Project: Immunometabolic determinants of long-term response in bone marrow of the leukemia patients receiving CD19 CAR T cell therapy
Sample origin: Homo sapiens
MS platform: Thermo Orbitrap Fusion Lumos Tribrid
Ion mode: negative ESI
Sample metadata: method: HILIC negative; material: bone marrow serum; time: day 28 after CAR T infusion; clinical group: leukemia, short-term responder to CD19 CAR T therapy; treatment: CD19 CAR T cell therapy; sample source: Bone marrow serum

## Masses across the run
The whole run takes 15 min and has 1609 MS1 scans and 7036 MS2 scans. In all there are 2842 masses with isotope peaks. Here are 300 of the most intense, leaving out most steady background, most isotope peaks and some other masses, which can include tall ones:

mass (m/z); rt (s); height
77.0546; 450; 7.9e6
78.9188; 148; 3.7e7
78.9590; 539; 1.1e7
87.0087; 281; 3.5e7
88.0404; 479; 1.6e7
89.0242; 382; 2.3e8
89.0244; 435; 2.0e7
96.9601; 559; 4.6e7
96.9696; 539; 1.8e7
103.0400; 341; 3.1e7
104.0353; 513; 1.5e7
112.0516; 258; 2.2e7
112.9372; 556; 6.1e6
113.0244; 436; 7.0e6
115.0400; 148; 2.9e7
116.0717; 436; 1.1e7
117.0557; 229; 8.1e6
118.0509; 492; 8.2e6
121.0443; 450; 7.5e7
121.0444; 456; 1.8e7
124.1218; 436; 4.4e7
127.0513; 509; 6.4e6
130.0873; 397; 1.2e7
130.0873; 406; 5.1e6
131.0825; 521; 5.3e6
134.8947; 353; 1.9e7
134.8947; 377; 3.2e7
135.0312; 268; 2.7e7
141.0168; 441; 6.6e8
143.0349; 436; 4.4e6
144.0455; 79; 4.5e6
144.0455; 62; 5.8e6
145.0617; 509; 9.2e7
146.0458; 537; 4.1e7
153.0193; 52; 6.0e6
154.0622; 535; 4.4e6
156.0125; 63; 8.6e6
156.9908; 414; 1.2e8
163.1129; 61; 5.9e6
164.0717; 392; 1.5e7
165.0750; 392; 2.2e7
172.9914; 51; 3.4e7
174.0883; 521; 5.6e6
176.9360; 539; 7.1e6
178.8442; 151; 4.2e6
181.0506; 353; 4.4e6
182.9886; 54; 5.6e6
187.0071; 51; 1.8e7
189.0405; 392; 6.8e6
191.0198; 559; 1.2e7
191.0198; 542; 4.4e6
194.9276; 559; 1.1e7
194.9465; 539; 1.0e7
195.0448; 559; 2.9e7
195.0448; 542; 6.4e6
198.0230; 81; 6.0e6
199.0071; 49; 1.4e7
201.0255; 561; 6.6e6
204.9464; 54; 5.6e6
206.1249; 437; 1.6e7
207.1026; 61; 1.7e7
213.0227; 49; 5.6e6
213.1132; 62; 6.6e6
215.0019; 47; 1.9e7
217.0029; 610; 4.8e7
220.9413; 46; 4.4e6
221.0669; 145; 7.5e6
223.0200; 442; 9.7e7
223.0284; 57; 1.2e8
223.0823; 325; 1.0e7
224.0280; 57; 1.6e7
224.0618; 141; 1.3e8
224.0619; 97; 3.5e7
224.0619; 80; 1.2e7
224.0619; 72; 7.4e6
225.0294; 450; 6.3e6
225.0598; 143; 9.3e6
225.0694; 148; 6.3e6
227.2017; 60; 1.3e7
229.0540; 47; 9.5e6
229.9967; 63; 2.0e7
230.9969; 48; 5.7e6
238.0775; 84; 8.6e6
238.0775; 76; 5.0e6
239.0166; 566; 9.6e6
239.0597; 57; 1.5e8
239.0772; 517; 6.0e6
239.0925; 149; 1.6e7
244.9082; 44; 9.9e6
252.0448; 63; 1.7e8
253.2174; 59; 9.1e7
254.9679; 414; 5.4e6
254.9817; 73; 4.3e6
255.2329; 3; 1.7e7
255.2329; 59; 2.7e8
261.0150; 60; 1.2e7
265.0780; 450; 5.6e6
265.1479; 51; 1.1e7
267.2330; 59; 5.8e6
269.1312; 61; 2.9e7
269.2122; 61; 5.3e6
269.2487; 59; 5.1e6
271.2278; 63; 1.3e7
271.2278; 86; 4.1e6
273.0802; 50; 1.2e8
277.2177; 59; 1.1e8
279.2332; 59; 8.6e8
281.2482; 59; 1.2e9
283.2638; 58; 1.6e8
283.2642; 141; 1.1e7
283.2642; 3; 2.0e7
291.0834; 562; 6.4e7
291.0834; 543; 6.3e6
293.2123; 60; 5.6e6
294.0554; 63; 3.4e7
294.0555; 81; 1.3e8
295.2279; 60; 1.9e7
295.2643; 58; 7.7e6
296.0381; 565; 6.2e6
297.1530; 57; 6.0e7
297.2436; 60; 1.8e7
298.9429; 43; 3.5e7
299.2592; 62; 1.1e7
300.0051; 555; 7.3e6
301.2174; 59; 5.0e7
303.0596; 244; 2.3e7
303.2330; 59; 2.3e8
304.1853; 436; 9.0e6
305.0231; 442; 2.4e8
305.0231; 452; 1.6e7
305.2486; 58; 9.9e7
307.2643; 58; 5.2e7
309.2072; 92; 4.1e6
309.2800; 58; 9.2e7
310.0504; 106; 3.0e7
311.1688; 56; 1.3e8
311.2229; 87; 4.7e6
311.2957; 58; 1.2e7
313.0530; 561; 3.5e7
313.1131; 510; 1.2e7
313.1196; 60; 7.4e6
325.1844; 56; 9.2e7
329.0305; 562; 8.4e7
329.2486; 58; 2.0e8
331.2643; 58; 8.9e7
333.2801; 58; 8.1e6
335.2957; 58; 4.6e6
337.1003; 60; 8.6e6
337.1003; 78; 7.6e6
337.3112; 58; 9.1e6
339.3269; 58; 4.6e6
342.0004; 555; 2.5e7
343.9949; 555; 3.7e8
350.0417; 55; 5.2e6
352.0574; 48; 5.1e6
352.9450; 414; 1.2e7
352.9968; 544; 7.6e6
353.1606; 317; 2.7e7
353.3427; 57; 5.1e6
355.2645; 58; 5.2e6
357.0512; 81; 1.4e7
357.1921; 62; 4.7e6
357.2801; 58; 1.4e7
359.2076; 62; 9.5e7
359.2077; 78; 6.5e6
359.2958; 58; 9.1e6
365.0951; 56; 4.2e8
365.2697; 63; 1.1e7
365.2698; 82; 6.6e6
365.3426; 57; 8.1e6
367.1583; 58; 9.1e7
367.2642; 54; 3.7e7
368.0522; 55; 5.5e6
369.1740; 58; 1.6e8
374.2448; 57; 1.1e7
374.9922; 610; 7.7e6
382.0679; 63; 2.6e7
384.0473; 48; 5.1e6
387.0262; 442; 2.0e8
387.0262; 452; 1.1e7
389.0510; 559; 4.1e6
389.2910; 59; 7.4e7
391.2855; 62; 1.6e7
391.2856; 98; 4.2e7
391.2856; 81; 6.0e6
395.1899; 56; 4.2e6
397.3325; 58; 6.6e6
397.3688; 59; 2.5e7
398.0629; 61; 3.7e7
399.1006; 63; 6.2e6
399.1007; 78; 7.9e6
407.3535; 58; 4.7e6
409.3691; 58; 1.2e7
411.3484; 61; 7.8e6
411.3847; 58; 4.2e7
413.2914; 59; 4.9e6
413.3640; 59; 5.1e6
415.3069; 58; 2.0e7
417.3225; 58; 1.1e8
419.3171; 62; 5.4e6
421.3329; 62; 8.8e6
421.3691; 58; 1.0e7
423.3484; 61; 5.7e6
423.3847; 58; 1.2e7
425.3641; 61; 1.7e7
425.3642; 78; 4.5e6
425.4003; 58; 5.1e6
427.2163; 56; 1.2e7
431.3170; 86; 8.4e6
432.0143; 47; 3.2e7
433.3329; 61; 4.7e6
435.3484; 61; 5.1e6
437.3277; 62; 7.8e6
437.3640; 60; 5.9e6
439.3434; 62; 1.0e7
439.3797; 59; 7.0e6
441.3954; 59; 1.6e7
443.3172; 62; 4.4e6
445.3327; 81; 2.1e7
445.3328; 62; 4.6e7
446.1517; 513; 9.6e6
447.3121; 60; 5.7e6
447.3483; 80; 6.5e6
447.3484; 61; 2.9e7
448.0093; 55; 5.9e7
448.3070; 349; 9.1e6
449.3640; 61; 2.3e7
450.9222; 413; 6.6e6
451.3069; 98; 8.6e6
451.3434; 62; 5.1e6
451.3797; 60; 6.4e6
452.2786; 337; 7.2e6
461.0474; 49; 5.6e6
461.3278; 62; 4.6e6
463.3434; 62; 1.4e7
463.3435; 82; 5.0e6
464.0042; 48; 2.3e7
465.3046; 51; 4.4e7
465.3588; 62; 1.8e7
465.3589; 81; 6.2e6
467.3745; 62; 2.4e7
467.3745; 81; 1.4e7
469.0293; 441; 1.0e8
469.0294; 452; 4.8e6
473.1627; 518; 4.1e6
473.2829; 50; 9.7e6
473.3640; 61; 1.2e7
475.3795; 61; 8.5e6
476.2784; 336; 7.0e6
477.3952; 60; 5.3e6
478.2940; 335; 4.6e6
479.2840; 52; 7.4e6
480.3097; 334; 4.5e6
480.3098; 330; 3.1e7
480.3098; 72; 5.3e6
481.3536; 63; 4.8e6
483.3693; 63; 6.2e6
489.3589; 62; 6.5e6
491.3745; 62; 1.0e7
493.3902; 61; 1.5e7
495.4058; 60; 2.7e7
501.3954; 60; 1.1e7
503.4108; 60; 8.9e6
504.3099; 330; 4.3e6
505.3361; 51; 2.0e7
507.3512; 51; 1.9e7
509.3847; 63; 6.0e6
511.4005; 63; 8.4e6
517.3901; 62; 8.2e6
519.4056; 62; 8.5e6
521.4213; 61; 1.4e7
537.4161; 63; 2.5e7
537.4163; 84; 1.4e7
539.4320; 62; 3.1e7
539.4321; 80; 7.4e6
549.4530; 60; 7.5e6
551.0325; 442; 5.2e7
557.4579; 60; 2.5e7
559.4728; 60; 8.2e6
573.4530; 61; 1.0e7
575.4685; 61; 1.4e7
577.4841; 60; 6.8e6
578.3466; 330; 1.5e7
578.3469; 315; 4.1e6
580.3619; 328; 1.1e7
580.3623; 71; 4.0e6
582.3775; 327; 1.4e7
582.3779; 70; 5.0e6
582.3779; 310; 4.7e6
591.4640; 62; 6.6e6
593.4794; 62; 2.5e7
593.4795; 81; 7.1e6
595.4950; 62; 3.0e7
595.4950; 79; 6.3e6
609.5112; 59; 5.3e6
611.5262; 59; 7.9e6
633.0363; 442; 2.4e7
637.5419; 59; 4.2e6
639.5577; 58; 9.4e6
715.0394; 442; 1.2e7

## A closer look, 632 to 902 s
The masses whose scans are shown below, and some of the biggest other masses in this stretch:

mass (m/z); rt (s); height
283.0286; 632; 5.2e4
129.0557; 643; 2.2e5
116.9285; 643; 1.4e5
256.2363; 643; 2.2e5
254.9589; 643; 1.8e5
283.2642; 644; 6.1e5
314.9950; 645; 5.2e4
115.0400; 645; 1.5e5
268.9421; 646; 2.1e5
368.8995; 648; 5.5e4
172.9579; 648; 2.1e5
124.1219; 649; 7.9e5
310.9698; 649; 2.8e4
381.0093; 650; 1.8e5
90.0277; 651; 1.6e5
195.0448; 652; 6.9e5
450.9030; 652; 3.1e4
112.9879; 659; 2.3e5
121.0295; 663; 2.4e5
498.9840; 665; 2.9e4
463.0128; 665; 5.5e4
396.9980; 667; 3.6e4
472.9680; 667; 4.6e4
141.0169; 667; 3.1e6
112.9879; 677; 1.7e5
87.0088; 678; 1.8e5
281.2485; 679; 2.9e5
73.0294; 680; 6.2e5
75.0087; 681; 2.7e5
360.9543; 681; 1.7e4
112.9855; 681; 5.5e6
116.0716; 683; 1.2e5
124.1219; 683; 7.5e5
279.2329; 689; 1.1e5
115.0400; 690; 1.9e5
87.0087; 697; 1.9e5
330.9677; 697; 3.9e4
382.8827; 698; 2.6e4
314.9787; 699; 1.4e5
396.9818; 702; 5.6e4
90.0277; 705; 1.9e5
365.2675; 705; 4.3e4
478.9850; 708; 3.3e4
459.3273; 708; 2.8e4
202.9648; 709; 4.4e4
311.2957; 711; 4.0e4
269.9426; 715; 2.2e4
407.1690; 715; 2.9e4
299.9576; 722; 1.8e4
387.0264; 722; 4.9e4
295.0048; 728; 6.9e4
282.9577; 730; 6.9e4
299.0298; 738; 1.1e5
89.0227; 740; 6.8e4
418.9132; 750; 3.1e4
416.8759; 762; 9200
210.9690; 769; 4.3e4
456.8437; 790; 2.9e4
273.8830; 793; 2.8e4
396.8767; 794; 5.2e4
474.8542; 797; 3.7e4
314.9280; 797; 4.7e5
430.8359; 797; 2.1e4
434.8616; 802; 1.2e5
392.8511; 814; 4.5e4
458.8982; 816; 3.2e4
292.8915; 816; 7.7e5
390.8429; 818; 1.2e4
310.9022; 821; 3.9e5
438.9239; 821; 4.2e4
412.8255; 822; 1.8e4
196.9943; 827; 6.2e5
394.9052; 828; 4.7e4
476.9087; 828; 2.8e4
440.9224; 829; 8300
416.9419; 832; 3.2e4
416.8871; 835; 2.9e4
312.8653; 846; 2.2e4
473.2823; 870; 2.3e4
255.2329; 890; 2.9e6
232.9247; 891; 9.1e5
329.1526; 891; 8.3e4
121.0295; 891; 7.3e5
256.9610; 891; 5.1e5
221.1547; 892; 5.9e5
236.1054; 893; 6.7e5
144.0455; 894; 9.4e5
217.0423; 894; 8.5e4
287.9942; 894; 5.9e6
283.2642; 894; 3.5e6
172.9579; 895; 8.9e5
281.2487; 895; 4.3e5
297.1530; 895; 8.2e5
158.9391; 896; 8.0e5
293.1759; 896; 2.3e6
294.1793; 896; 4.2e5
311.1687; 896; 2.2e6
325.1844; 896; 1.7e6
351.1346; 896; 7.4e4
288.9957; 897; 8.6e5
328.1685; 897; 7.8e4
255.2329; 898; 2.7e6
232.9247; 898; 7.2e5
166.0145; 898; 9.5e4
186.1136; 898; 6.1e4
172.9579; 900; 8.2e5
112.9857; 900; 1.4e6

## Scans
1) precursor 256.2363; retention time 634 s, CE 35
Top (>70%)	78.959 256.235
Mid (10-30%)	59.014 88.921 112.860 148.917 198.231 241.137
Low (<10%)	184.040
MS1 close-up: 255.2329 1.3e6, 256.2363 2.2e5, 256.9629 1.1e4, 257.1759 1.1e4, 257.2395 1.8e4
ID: Best ion formula, uncertain: C16H31O2-. What was isolated is the M+1 isotope of that ion.

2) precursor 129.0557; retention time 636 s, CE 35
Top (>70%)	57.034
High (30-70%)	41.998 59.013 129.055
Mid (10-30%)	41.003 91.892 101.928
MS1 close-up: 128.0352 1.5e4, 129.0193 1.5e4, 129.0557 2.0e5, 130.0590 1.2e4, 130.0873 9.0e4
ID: Ion formula C6H9O3-; adduct and structure open.
Fragment ions: m/z 129.055 C6H9O3- (precursor); m/z 59.013 C2H3O2- (loss of C4H6O); m/z 57.034 C3H5O- (loss of C3H4O2); m/z 41.003 C2HO- (loss of C4H8O2)

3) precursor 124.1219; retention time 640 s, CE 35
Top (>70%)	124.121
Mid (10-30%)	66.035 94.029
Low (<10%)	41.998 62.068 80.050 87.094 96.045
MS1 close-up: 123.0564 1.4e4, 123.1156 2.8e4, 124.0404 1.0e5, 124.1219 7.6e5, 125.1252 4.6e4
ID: Formula: undetermined. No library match.

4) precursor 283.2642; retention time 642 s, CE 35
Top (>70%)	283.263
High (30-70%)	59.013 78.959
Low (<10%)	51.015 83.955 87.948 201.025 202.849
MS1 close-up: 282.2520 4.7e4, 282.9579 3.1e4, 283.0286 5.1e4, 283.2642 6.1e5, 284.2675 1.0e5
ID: Likely formula C18H36O2 ([M-H]-, ion C18H35O2-).
Fragment ions: m/z 283.263 C18H35O2- (precursor); m/z 59.013 C2H3O2-
Candidates for C18H36O2 [M-H]-, with the chance of each: 21% stearic acid, CCCCCCCCCCCCCCCCCC(=O)O; 7% Palmityl acetate, CCCCCCCCCCCCCCCCOC(C)=O; 72% not listed

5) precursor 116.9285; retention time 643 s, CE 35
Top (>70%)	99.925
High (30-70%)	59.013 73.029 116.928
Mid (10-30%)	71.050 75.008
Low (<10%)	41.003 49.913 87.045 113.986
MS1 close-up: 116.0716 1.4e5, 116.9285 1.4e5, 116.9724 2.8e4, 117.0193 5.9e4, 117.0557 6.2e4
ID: Formula: undetermined. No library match. The spectrum may be mixed.

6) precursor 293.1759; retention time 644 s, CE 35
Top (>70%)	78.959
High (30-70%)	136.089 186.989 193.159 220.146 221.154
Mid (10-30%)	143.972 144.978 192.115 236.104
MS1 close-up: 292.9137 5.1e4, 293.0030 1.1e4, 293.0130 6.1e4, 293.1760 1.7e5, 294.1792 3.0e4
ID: Best ion formula, uncertain: C17H25O4-. The call may need more than this one scan. Some main peaks are unassigned, so the spectrum may be mixed.

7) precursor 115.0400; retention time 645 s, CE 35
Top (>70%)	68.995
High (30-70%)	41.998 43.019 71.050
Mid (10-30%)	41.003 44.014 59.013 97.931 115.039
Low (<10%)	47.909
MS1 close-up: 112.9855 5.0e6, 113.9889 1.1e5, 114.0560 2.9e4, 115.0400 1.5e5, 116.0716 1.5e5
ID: Ion formula C5H7O3-; adduct and structure open. Some main peaks are unassigned, so the spectrum may be mixed.

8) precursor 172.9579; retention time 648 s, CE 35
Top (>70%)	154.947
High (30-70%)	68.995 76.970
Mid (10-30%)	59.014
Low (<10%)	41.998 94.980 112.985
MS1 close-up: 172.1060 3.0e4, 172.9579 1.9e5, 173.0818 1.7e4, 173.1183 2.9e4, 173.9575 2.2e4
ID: Likely inorganic or metal-containing ion.

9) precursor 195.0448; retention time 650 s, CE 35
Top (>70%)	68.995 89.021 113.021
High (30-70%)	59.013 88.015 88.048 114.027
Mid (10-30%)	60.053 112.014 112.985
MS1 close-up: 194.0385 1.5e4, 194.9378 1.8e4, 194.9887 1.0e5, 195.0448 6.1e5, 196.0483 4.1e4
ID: Small ions: 59.013 C2H3O2-. Formula: undetermined. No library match.

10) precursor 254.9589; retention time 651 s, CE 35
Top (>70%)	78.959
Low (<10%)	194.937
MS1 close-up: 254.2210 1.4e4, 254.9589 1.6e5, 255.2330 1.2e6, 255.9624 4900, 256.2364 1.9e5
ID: Likely inorganic or metal-containing ion. The spectrum may be mixed.

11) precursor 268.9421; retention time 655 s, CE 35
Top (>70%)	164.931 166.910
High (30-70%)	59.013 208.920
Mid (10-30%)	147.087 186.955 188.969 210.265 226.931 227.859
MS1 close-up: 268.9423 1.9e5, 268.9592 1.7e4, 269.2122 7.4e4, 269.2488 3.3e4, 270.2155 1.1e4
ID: Likely inorganic or metal-containing ion.

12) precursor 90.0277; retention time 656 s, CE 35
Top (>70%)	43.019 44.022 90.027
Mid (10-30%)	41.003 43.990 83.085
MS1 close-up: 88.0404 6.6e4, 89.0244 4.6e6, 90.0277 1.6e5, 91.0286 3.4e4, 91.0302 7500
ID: Ion formula C3H5O3-; adduct and structure open. What was isolated is the M+1 isotope of that ion.

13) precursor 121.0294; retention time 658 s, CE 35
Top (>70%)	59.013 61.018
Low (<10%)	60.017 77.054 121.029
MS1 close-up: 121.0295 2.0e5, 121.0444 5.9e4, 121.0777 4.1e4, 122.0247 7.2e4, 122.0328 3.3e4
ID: Likely formula C7H6O2 ([M-H]-, ion C7H5O2-).

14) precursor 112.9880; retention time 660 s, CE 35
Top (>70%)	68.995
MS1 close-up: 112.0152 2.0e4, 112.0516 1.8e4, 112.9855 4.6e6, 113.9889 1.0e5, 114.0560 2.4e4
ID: Best ion formula, uncertain: C4HO4-. May be an in-source fragment.

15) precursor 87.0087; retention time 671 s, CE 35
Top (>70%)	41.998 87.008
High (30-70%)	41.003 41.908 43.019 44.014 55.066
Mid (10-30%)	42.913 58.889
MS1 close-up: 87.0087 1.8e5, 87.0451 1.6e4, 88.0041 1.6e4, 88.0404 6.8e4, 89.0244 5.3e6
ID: Ion formula C3H3O3-; adduct and structure open. Some main peaks are unassigned, so the spectrum may be mixed.

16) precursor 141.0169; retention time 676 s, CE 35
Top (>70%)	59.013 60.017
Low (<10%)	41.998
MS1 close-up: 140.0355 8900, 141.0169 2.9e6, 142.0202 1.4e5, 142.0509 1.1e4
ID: Best ion formula, uncertain: C4H6NaO4-. This ion alone may not settle the call.
Fragment ions: m/z 59.013 C2H3O2- (loss of C2H3NaO2)

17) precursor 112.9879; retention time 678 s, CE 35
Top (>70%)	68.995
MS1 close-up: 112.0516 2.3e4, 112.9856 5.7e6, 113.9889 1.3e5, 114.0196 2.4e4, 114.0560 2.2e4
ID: Best ion formula, uncertain: C4HO4-. May be an in-source fragment.

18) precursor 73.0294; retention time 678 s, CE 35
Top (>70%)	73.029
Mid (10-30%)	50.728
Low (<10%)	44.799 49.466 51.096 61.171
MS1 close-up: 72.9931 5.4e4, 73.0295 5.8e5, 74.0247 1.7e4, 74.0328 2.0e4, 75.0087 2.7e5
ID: Ion formula C3H5O2-; adduct and structure open. This scan alone may not settle the call.

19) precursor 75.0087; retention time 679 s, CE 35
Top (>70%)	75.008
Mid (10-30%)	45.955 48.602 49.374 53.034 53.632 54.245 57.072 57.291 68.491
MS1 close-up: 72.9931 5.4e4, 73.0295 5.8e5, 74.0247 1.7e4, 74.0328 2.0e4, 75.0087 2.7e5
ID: Best ion formula, uncertain: C2H3O3-. May be an in-source fragment. Some main peaks are unassigned, so the spectrum may be mixed.

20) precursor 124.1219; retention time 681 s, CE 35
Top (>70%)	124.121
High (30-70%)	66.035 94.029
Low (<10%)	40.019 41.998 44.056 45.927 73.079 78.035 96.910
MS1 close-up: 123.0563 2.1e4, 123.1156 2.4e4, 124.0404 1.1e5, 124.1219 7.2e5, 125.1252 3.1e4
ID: Formula: undetermined. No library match.

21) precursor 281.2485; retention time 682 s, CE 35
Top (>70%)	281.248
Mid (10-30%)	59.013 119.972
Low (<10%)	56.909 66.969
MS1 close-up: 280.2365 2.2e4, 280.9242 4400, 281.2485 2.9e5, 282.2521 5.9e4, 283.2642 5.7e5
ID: Best ion formula, uncertain: C18H33O2-.

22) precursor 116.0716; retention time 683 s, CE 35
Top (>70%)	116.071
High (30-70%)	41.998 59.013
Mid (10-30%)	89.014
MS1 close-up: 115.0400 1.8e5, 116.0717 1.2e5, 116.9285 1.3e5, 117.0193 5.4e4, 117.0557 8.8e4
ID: Likely formula C5H11NO2 ([M-H]-, ion C5H10NO2-).
Fragment ions: m/z 116.071 C5H10NO2- (precursor); m/z 59.013 C2H3O2- (loss of C3H7N); m/z 41.998 CNO- (loss of C4H10O)

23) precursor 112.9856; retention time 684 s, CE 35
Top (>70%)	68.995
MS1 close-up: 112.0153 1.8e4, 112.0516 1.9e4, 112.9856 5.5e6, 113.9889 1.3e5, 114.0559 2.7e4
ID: [M-H]- of C2HF3O2, probably Trifluoroacetic acid, O=C(O)C(F)(F)F. Likely class: Carboxylic acids and derivatives. This scan alone may not settle the call.
Fragment ions: m/z 68.995 CF3- (loss of CO2)
Candidates for C2HF3O2 [M-H]-, with the chance of each: 77% Trifluoroacetic acid, O=C(O)C(F)(F)F; 23% not listed

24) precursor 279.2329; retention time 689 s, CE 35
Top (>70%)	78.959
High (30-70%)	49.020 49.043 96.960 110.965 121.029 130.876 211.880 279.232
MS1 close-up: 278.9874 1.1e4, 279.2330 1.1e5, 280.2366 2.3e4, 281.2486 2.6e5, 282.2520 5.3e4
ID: Best ion formula, uncertain: C18H31O2-. May be an in-source fragment. Some main peaks are unassigned, so the spectrum may be mixed.

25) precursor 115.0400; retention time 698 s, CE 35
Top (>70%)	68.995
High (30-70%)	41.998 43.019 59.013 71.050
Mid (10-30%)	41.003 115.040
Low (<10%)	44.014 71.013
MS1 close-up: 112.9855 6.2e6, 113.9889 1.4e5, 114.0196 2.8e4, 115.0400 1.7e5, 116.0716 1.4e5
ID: Ion formula C5H7O3-; adduct and structure open.
Fragment ions: m/z 115.040 C5H7O3- (precursor); m/z 71.050 C4H7O- (loss of CO2); m/z 71.013 C3H3O2- (loss of C2H4O); m/z 59.013 C2H3O2- (loss of C3H4O); m/z 43.019 C2H3O- (loss of C3H4O2); m/z 41.003 C2HO- (loss of C3H6O2)

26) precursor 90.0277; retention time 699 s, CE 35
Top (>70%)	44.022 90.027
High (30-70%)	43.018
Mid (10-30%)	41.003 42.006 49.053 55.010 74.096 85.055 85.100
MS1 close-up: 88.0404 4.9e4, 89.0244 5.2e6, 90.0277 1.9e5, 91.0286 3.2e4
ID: Ion formula C3H5O3-; adduct and structure open. What was isolated is the M+1 isotope of that ion.

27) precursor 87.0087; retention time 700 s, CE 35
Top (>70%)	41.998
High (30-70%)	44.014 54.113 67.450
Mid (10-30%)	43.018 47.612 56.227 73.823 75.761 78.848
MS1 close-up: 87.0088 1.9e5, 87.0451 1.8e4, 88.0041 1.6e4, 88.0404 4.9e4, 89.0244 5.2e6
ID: Ion formula C3H3O3-; adduct and structure open. Some main peaks are unassigned, so the spectrum may be mixed.

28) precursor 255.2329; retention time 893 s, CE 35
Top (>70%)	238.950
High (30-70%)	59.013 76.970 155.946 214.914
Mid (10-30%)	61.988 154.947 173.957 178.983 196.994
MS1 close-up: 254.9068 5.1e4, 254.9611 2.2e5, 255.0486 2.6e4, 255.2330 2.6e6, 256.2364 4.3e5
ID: Ion formula C16H31O2-; adduct and structure open. This scan alone may not settle the call. Some main peaks are unassigned, so the spectrum may be mixed.

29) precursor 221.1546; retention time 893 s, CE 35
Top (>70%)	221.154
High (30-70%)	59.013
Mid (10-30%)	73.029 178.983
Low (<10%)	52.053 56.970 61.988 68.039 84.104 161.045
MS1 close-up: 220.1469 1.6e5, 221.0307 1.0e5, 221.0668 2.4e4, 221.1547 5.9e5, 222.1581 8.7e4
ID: Ion formula C14H21O2-; adduct and structure open. This scan alone may not settle the call.
Fragment ions: m/z 221.154 C14H21O2- (precursor); m/z 73.029 C3H5O2-; m/z 59.013 C2H3O2-

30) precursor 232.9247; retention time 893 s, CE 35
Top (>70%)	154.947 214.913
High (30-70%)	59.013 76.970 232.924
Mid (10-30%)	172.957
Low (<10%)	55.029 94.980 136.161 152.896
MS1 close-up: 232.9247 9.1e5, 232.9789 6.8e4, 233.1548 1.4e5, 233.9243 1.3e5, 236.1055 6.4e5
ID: Likely inorganic or metal-containing ion.

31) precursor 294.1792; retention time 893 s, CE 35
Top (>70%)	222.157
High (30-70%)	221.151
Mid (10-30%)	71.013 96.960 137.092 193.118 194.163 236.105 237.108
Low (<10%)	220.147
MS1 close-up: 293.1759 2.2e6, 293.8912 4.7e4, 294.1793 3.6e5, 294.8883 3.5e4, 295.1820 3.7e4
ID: Best ion formula, uncertain: C17H25O4-. What was isolated is the M+1 isotope of that ion.

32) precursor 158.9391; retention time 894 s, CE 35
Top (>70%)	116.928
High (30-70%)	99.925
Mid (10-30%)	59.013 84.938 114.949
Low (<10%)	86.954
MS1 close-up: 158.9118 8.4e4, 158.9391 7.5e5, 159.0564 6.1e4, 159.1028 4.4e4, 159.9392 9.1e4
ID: Likely inorganic or metal-containing ion.

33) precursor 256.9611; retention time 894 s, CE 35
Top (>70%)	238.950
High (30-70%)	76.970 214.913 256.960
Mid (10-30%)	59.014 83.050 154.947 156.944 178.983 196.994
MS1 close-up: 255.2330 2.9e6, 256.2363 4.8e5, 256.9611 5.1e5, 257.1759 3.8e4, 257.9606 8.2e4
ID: Likely inorganic or metal-containing ion. The spectrum may be mixed.

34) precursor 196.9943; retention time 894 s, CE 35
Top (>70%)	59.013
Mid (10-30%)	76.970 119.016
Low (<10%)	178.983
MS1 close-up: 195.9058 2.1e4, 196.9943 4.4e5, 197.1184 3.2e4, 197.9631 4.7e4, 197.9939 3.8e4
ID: Tentative formulas, best first: C5H9O4S2- 0.65. Top candidate: [M-H]- of C5H10O4S2. Assuming C5H9O4S2-: assigned product ions: 178.983 C5H7O3S2-, 119.016 C4H7O2S-, 76.970 CHO2S-, 59.013 C2H3O2-. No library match.

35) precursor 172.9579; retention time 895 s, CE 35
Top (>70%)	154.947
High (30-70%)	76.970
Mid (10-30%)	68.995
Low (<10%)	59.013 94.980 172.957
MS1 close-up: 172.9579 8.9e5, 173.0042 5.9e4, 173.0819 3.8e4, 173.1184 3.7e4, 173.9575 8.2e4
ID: Likely inorganic or metal-containing ion.

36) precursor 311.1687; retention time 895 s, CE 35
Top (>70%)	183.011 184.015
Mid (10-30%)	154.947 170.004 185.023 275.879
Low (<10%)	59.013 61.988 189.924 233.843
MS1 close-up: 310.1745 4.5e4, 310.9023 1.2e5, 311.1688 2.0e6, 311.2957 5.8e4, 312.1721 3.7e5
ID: Likely formula C17H28O3S ([M-H]-, ion C17H27O3S-). Some main peaks are unassigned, so the spectrum may be mixed.

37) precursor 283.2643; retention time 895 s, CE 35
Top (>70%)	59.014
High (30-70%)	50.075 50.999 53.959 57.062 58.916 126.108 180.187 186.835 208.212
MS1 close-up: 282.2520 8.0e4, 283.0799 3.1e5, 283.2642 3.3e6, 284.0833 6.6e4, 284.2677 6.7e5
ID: Likely formula C18H36O2 ([M-H]-, ion C18H35O2-). Some main peaks are unassigned, so the spectrum may be mixed.

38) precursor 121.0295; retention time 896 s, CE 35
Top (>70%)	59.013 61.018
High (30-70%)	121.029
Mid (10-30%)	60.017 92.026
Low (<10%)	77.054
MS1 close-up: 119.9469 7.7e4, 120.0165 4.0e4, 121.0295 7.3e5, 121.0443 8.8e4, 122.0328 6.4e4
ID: Likely formula C7H6O2 ([M-H]-, ion C7H5O2-).

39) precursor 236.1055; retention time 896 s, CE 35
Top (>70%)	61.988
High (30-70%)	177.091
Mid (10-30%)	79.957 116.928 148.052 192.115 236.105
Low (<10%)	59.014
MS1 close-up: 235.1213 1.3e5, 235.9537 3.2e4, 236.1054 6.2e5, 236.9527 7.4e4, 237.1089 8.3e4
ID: Neutral losses: CO2 to 192.115. Small ions: 59.014 C2H3O2-. Tentative formulas, best first: C9H19NO4P- 0.13. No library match.

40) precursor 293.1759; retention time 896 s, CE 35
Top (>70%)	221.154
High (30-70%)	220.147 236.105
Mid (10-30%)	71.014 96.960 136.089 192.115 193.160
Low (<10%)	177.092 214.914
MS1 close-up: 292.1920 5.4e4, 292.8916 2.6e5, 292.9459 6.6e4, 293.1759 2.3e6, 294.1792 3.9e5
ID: [M-H]- of C17H26O4; probably CC(C)(C)C1=CC(O)(CCC(=O)O)C=C(C(C)(C)C)C1=O or a near isomer. Likely class: Prenol lipids.
Fragment ions: m/z 236.105 C13H16O4-•; m/z 221.154 C14H21O2- (loss of C3H4O2); m/z 220.147 C14H20O2-•; m/z 193.160 C13H21O-; m/z 192.115 C12H16O2-•; m/z 177.092 C11H13O2-; m/z 136.089 C9H12O-•; m/z 71.014 C3H3O2-
Candidates for C17H26O4 [M-H]-, with the chance of each: 44% CC(C)(C)C1=CC(O)(CCC(=O)O)C=C(C(C)(C)C)C1=O; 56% not listed

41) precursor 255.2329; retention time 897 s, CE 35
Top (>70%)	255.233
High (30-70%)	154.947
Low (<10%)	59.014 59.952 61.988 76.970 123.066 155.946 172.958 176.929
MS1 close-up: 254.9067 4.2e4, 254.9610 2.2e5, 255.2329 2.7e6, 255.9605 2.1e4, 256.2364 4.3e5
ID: Ion formula C16H31O2-; adduct and structure open.

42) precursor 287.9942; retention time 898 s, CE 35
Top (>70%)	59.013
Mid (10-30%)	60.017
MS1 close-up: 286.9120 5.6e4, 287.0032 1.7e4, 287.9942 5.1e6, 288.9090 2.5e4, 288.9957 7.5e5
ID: Small ions: 59.013 C2H3O2-. Tentative formulas, best first: C8H8N3O5P2- 0.23. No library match.

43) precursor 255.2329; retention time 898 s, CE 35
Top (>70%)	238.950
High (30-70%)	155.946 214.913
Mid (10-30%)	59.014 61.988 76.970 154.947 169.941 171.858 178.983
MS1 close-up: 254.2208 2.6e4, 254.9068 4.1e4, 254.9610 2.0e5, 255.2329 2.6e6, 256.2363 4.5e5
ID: Ion formula C16H31O2-; adduct and structure open. This scan alone may not settle the call. Some main peaks are unassigned, so the spectrum may be mixed.

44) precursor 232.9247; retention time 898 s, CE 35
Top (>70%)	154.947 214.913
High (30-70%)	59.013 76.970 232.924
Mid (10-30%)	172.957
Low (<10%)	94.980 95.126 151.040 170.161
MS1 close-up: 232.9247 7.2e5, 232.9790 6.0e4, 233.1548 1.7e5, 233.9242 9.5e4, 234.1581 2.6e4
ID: Likely inorganic or metal-containing ion.

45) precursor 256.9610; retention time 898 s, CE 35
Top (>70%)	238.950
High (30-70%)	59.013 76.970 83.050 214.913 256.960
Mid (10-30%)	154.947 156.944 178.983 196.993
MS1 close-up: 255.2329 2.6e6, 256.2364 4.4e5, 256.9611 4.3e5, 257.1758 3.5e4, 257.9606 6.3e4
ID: Likely inorganic or metal-containing ion. The spectrum may be mixed.

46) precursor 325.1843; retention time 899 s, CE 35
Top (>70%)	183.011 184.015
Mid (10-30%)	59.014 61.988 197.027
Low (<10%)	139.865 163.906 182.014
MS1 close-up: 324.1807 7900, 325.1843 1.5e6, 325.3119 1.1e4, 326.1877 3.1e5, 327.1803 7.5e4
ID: Ion formula C18H29O3S-; adduct and structure open. Likely class: Benzene and substituted derivatives. This scan alone may not settle the call.
Fragment ions: m/z 197.027 C9H9O3S-; m/z 183.011 C8H7O3S-; m/z 59.014 C2H3O2-

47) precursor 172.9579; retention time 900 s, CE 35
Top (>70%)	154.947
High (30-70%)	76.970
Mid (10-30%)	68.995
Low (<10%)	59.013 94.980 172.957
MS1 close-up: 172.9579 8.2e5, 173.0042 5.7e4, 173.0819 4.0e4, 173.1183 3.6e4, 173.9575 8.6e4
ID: Likely inorganic or metal-containing ion.

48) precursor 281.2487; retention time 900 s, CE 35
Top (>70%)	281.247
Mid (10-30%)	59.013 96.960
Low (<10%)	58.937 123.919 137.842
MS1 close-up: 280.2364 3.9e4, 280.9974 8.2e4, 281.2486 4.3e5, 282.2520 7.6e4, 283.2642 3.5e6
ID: Best ion formula, uncertain: C18H33O2-.

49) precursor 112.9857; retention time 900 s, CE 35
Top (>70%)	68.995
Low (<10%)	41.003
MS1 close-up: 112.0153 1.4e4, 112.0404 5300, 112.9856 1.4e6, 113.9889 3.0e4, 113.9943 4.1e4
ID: Tentatively Trifluoroacetic acid, O=C(O)C(F)(F)F or a related isomer (C2HF3O2, [M-H]-). Likely class: Carboxylic acids and derivatives.
Fragment ions: m/z 68.995 CF3- (loss of CO2)
Candidates for C2HF3O2 [M-H]-, with the chance of each: 49% Trifluoroacetic acid, O=C(O)C(F)(F)F; 51% not listed

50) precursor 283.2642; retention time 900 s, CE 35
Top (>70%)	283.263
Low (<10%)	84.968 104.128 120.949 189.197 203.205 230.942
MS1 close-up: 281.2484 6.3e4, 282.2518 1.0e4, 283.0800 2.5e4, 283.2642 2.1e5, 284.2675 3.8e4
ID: Best ion formula, uncertain: C18H35O2-.

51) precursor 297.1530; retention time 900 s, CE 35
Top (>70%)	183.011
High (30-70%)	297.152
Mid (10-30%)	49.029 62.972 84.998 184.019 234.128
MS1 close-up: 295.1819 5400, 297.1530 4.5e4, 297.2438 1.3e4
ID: Likely formula C16H26O3S ([M-H]-, ion C16H25O3S-). Likely class: Benzene and substituted derivatives. This scan alone may not settle the call.
Fragment ions: m/z 297.152 C16H25O3S- (precursor); m/z 184.019 C8H8O3S-•; m/z 183.011 C8H7O3S-; m/z 49.029 CH5O2-
Candidates for C16H26O3S [M-H]-, with the chance of each: 17% 4-decan-3-ylbenzenesulfonic acid, CCCCCCCC(CC)c1ccc(S(=O)(=O)O)cc1; 6% 4-decan-2-ylbenzenesulfonic acid, CCCCCCCCC(C)c1ccc(S(=O)(=O)O)cc1; 4% 4-decylbenzenesulfonic acid, CCCCCCCCCCc1ccc(S(=O)(=O)O)cc1; 4% 4-decan-5-ylbenzenesulfonic acid, CCCCCC(CCCC)c1ccc(S(=O)(=O)O)cc1; 3% C10-LAS, CCCCCCC(CCC)c1ccc(S(=O)(=O)O)cc1; 66% not listed

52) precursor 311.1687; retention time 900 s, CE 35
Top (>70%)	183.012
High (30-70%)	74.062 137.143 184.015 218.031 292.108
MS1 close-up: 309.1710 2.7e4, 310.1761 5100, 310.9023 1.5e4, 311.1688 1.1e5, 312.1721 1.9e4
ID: Ion formula C17H27O3S-; adduct and structure open. This scan alone may not settle the call. Some main peaks are unassigned, so the spectrum may be mixed.

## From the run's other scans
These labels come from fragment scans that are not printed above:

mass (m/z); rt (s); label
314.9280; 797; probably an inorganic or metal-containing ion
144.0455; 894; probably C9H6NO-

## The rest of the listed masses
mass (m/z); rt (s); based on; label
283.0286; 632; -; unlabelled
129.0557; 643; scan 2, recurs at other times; C6H9O3- (perhaps background, or a peak's tail)
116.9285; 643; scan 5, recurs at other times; unlabelled (perhaps background, or a peak's tail)
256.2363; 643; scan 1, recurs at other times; perhaps an isotope peak of C16H31O2- (perhaps background, or a peak's tail)
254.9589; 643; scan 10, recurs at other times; probably an inorganic or metal-containing ion (perhaps background, or a peak's tail)
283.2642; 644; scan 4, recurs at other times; probably C18H36O2 [M-H]- (perhaps background, or a peak's tail)
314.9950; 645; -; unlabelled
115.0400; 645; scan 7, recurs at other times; probably C5H7O3- (the spectrum may be mixed) (perhaps background, or a peak's tail)
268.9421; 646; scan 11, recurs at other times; probably an inorganic or metal-containing ion (perhaps background, or a peak's tail)
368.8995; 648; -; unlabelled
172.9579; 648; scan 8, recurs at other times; probably an inorganic or metal-containing ion (perhaps background, or a peak's tail)
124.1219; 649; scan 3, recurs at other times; unlabelled (perhaps background, or a peak's tail)
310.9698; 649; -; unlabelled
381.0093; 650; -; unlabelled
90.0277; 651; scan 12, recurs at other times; perhaps an isotope peak of C3H5O3- (perhaps background, or a peak's tail)
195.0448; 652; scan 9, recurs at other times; unlabelled (perhaps background, or a peak's tail)
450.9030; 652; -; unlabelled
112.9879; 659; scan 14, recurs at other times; tentatively C4HO4- (perhaps background, or a peak's tail)
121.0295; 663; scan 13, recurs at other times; probably C7H6O2 [M-H]- (perhaps background, or a peak's tail)
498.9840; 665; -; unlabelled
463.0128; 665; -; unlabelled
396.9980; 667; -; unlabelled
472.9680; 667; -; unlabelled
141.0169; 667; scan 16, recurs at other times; tentatively C4H6NaO4- (perhaps background, or a peak's tail)
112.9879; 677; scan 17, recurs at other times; tentatively C4HO4- (perhaps background, or a peak's tail)
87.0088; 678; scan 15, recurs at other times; probably C3H3O3- (the spectrum may be mixed) (perhaps background, or a peak's tail)
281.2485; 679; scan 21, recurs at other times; tentatively C18H33O2- (perhaps background, or a peak's tail)
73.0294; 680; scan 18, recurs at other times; probably C3H5O2- (perhaps background, or a peak's tail)
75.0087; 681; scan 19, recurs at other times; tentatively C2H3O3- (the spectrum may be mixed) (perhaps background, or a peak's tail)
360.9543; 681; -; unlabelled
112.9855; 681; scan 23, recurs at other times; likely Trifluoroacetic acid, C2HF3O2 [M-H]-, usually a lab contaminant (perhaps background, or a peak's tail)
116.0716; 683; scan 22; probably C5H11NO2 [M-H]-
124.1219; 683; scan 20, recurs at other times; unlabelled (perhaps background, or a peak's tail)
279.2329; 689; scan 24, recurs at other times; tentatively C18H31O2- (the spectrum may be mixed) (perhaps background, or a peak's tail)
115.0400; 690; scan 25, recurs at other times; C5H7O3- (perhaps background, or a peak's tail)
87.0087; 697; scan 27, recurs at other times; probably C3H3O3- (the spectrum may be mixed) (perhaps background, or a peak's tail)
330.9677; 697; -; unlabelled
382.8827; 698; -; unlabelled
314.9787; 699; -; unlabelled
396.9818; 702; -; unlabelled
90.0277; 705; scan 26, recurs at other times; perhaps an isotope peak of C3H5O3- (perhaps background, or a peak's tail)
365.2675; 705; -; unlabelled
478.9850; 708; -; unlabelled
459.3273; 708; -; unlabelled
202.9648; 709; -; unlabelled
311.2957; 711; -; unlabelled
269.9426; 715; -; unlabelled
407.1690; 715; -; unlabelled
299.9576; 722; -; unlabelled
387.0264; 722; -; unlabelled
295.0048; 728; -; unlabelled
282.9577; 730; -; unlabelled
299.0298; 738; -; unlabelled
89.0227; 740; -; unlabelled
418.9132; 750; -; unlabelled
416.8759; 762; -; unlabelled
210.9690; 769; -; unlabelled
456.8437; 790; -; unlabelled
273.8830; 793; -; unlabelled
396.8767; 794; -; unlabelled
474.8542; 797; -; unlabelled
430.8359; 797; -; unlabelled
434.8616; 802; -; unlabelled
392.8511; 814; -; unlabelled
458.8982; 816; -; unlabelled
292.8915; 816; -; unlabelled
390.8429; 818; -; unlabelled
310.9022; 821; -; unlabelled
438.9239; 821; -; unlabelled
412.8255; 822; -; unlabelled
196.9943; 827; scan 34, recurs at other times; unlabelled (perhaps background, or a peak's tail)
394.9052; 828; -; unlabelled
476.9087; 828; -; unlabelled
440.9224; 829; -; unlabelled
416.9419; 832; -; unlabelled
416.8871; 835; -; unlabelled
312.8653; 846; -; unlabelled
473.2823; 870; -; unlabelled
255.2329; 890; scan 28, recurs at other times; probably C16H31O2- (the spectrum may be mixed) (perhaps background, or a peak's tail)
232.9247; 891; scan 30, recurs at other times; probably an inorganic or metal-containing ion (perhaps background, or a peak's tail)
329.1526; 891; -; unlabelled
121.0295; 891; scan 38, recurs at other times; probably C7H6O2 [M-H]- (perhaps background, or a peak's tail)
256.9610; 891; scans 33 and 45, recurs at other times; probably an inorganic or metal-containing ion (perhaps background, or a peak's tail)
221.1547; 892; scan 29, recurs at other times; probably C14H21O2- (perhaps background, or a peak's tail)
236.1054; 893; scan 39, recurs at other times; unlabelled (perhaps background, or a peak's tail)
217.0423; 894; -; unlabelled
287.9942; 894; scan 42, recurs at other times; unlabelled (perhaps background, or a peak's tail)
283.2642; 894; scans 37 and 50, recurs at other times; probably C18H36O2 [M-H]- (the spectrum may be mixed) (perhaps background, or a peak's tail)
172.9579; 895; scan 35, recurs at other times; probably an inorganic or metal-containing ion (perhaps background, or a peak's tail)
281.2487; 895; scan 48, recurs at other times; tentatively C18H33O2- (perhaps background, or a peak's tail)
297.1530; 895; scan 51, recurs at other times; probably C16H26O3S [M-H]- (perhaps background, or a peak's tail)
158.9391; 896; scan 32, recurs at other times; probably an inorganic or metal-containing ion (perhaps background, or a peak's tail)
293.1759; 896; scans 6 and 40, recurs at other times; likely CC(C)(C)C1=CC(O)(CCC(=O)O)C=C(C(C)(C)C)C1=O or an isomer, C17H26O4 [M-H]-, usually a lab contaminant (perhaps background, or a peak's tail)
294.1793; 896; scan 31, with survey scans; probably an isotope peak of 293.1759
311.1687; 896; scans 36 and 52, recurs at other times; probably C17H28O3S [M-H]- (the spectrum may be mixed) (perhaps background, or a peak's tail)
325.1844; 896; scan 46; probably C18H29O3S-
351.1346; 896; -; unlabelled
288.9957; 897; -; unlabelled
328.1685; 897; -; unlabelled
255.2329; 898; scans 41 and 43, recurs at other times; probably C16H31O2- (perhaps background, or a peak's tail)
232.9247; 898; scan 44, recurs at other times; probably an inorganic or metal-containing ion (perhaps background, or a peak's tail)
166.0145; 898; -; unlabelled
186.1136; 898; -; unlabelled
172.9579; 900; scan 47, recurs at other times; probably an inorganic or metal-containing ion (perhaps background, or a peak's tail)
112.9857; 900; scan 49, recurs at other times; tentatively Trifluoroacetic acid or an isomer, C2HF3O2 [M-H]-, usually a lab contaminant (perhaps background, or a peak's tail)